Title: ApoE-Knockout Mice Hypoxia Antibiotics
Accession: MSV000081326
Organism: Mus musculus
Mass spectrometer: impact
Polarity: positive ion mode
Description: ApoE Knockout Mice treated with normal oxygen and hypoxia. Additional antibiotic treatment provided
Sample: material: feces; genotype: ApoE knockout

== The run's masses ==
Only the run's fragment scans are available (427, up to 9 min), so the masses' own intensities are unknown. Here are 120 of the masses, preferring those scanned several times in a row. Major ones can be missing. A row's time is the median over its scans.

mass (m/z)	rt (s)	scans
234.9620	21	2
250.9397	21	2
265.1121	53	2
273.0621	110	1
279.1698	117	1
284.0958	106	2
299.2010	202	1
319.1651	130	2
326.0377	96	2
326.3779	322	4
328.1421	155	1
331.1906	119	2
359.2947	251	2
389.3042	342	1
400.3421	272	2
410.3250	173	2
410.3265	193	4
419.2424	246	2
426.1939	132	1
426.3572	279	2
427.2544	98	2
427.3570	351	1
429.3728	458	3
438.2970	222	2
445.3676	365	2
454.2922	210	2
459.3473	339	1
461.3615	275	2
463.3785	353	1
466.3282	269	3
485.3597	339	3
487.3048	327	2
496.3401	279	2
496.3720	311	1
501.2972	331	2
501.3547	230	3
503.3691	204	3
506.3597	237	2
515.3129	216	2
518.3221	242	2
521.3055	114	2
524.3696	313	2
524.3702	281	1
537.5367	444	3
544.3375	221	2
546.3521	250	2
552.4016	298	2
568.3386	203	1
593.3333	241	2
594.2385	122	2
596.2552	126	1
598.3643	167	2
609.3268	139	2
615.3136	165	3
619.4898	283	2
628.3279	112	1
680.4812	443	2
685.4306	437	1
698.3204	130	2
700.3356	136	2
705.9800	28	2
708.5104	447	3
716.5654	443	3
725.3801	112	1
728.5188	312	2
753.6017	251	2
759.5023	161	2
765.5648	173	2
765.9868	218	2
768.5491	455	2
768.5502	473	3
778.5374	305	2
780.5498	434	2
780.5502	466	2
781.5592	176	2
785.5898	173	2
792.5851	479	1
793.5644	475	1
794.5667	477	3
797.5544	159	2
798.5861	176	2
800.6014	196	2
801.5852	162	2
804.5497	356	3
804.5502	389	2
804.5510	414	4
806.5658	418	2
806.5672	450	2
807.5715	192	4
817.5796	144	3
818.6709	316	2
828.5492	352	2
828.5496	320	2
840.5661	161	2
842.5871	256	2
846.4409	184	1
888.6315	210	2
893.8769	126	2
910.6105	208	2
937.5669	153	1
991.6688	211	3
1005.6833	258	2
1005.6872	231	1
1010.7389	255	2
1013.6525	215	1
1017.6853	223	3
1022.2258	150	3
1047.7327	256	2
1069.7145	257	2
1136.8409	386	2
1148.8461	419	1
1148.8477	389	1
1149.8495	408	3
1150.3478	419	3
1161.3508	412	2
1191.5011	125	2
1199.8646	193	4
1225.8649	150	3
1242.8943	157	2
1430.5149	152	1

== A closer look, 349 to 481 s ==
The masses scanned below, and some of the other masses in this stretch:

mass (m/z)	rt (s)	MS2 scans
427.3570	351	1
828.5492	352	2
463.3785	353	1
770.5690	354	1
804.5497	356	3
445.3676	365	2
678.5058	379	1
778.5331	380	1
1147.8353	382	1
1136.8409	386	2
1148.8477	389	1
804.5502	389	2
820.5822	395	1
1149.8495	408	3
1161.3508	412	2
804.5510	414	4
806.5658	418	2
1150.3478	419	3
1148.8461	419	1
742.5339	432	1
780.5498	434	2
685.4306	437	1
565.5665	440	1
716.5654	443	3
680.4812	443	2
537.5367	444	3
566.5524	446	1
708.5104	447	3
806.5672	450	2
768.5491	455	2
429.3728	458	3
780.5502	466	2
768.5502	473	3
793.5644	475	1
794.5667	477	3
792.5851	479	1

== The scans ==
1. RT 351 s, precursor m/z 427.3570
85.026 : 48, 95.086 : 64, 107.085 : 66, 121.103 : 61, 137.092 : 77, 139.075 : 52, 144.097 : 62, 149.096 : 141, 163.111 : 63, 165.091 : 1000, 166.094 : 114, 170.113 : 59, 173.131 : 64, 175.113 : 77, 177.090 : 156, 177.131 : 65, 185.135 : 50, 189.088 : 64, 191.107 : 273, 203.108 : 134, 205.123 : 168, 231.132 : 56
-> Ion formula C29H47O2+; adduct and structure open. Confidence 0.94. Likely class: Prenol lipids.
Peak formulas, by exact mass: 205.123 = C13H17O2+; 203.108 = C13H15O2+; 191.107 = C12H15O2+; 177.090 = C11H13O2+; 175.113 = C12H15O+; 165.091 = C10H13O2+; 163.111 = C11H15O+; 149.096 = C10H13O+; 139.075 = C8H11O2+; 121.103 = C9H13+; 107.085 = C8H11+; 95.086 = C7H11+
Chance of each structure for C29H46O2 [M+H]+: CC(C)=CCCC(C)=CCCC(C)CCCC1(C)CCc2c(C)c(O)c(C)c(C)c2O1, p=48%; none of these, p=52%

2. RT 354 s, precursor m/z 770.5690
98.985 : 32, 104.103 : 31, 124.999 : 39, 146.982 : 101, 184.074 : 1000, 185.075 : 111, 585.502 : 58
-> Best ion formula, uncertain: C43H81NO8P+.
Peak formulas, by exact mass: 184.074 = C5H15NO4P+

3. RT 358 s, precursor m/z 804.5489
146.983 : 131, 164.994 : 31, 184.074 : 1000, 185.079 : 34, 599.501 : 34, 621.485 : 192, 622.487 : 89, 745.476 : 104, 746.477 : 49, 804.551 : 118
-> Ion formula C44H80NNaO8P+; adduct and structure open. Confidence 0.98. Likely class: Glycerophospholipids.
Peak formulas, by exact mass: 804.551 = precursor; 746.477 = C40H70NNaO8P+ (loss of C4H10); 745.476 = C41H71NaO8P+ (loss of C3H9N); 146.983 = C2H5NaO4P+

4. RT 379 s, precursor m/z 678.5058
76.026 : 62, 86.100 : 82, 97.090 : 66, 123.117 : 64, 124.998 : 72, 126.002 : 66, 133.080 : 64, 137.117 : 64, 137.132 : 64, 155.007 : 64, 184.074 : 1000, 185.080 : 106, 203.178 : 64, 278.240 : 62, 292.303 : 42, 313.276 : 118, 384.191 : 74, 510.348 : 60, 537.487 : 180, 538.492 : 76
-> Ion formula C36H73NO8P+; adduct and structure open. Confidence 0.99. Likely class: Glycerophospholipids.
Peak formulas, by exact mass: 537.487 = C34H65O4+; 313.276 = C19H37O3+; 203.178 = C15H23+; 184.074 = C5H15NO4P+; 137.132 = C10H17+; 123.117 = C9H15+

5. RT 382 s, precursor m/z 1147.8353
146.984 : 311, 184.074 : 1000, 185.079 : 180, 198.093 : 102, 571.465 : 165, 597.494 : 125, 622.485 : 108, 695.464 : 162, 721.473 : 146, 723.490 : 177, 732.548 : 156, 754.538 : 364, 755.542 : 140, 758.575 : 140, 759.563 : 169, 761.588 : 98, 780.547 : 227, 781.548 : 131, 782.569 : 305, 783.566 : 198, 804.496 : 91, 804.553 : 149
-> No confident formula. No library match.

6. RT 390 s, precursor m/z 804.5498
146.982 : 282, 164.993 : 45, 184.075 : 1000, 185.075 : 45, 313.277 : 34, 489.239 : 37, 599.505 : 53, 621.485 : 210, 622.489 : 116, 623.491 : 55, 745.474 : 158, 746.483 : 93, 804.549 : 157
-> Ion formula C44H80NNaO8P+; adduct and structure open. Confidence 0.98. Likely class: Glycerophospholipids.
Peak formulas, by exact mass: 804.549 = precursor; 745.474 = C41H71NaO8P+ (loss of C3H9N); 164.993 = C2H7NaO5P+; 146.982 = C2H5NaO4P+

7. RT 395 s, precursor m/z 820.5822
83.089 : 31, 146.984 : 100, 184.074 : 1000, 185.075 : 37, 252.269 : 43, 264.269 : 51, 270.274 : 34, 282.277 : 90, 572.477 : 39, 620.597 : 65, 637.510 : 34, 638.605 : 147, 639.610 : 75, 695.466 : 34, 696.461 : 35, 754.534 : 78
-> Likely formula C47H82NO8P ([M+H]+, ion C47H83NO8P+). Confidence 0.93. Likely class: Glycerophospholipids.
Peak formulas, by exact mass: 754.534 = C42H77NO8P+ (loss of C5H6); 639.610 = C44H79O2+; 620.597 = C40H78NO3+; 282.277 = C18H36NO+; 264.269 = C18H34N+; 252.269 = C17H34N+; 146.984 = C4H4O4P+

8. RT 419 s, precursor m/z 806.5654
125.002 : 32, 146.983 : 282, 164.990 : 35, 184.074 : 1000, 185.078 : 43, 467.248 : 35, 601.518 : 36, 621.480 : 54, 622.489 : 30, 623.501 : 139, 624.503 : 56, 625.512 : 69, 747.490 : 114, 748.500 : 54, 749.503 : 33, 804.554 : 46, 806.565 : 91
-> Likely formula C46H80NO8P ([M+H]+, ion C46H81NO8P+). Confidence 0.91. Likely class: Glycerophospholipids.
Peak formulas, by exact mass: 806.565 = precursor; 184.074 = C5H15NO4P+

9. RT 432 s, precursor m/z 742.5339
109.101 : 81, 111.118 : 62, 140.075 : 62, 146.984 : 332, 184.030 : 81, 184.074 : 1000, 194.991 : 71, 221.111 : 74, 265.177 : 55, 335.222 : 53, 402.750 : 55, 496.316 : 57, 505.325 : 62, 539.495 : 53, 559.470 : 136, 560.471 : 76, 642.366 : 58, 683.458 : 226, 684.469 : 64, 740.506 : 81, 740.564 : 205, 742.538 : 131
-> Best ion formula, uncertain: C41H77NO8P+.
Peak formulas, by exact mass: 742.538 = precursor; 560.471 = C35H62NO4+; 335.222 = C20H31O4+; 184.074 = C5H15NO4P+; 146.984 = C4H4O4P+; 111.118 = C8H15+; 109.101 = C8H13+

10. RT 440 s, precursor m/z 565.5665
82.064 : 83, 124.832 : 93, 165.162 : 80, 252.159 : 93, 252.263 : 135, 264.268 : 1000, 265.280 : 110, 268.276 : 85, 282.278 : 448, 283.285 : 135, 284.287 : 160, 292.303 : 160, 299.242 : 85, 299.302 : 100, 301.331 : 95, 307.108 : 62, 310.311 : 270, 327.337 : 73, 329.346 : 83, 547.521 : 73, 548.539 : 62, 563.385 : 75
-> Ion formula C36H73N2O2+; adduct and structure open. Confidence 0.93.
Peak formulas, by exact mass: 548.539 = C36H70NO2+ (loss of NH3); 327.337 = C20H43N2O+; 310.311 = C20H40NO+; 292.303 = C20H38N+; 282.278 = C18H36NO+; 264.268 = C18H34N+; 82.064 = C5H8N+
Chance of each structure for C36H72N2O2 [M+H]+: CCCCCCCCCCCCCC=CC(O)C(CN)NC(=O)CCCCCCCCCCCCCCCCC, p=9%; N-[2-(hexadecanoylamino)ethyl]octadecanamide, CCCCCCCCCCCCCCCCCC(=O)NCCNC(=O)CCCCCCCCCCCCCCC, p=4%; none of these, p=87%

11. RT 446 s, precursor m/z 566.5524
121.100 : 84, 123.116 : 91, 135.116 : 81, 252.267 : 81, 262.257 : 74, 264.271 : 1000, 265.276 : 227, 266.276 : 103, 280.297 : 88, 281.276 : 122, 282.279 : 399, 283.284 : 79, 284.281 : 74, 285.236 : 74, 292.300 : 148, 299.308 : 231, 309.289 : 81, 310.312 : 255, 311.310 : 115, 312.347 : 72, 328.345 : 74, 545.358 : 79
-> ceramide; Cer 18:1;O2/18:0; C36H71NO3; [M+H]+. Double-bond positions are not determined.
Peak formulas, by exact mass: 310.312 = C20H40NO+; 292.300 = C20H38N+; 282.279 = C18H36NO+; 264.271 = C18H34N+; 135.116 = C10H15+

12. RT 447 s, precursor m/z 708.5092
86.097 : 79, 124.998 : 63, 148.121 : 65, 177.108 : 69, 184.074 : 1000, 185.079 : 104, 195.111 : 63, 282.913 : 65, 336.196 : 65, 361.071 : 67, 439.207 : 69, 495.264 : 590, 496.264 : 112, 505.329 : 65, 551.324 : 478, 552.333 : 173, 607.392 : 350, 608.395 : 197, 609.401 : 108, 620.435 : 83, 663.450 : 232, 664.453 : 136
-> Mass differences fit C2H7N to 663.450. Fragments with one fitting formula: 86.097 C5H12N+. No confident formula. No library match.

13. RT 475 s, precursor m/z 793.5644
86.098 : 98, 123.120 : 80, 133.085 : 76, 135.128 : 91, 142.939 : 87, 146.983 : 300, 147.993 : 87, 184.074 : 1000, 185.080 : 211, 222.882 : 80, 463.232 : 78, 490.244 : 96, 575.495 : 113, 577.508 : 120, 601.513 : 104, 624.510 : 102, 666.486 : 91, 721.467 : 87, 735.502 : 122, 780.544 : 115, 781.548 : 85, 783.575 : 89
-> Fragments with one fitting formula: 86.098 C5H12N+. No confident formula. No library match.

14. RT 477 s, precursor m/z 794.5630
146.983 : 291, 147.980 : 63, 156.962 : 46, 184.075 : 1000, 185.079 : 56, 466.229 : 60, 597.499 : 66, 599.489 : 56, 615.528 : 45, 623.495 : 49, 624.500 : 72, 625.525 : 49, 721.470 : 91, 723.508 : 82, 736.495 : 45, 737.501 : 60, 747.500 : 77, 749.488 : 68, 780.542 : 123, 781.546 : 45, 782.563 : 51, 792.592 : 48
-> Likely formula C45H80NO8P ([M+H]+, ion C45H81NO8P+). Confidence 0.76.
Peak formulas, by exact mass: 736.495 = C41H71NO8P+ (loss of C4H10); 723.508 = C45H72O5P+; 625.525 = C41H69O4+; 147.980 = C3H3NO4P+

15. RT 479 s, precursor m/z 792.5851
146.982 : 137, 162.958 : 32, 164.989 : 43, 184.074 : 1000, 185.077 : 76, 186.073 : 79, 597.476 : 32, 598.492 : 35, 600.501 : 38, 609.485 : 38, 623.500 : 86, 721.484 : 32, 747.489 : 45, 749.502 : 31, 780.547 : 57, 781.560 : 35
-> A weak lead: PC O-38:6, C46H82NO7P, [M+H]+. Confidence 0.59.
Peak formulas, by exact mass: 184.074 = C5H15NO4P+

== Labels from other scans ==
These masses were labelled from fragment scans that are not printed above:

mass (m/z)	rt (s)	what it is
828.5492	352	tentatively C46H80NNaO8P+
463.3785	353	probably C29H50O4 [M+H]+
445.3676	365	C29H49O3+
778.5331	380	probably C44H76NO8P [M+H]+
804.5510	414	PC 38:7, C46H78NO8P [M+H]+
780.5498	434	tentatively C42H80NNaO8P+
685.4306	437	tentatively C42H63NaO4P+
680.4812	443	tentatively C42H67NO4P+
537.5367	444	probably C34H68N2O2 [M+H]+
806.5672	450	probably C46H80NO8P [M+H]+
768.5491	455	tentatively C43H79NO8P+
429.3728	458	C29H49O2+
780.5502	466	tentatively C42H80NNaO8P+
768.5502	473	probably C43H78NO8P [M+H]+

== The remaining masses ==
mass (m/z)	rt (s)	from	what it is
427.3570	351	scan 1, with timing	probably [M+H-2H2O]+ of the molecule that gives 463.3785 (C29H50O4)
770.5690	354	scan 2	tentatively C43H81NO8P+
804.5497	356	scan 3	C44H80NNaO8P+
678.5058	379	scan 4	C36H73NO8P+
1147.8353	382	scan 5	unlabelled
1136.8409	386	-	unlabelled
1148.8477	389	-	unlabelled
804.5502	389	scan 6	C44H80NNaO8P+
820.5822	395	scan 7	probably C47H82NO8P [M+H]+
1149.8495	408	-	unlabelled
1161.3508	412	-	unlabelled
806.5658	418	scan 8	probably C46H80NO8P [M+H]+
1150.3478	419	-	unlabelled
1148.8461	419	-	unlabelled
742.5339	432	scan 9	tentatively C41H77NO8P+
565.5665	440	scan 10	C36H73N2O2+
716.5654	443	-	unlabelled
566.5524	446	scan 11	Cer 18:1;O2/18:0, C36H71NO3 [M+H]+
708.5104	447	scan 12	unlabelled
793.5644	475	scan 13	unlabelled
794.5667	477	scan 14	probably C45H80NO8P [M+H]+
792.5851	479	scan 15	tentatively PC O-38:6, C46H82NO7P [M+H]+

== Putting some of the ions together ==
- At 353 s, 2 masses probably come from one molecule, C29H50O4: 463.3785 [M+H]+ and 427.3570 [M+H-2H2O]+.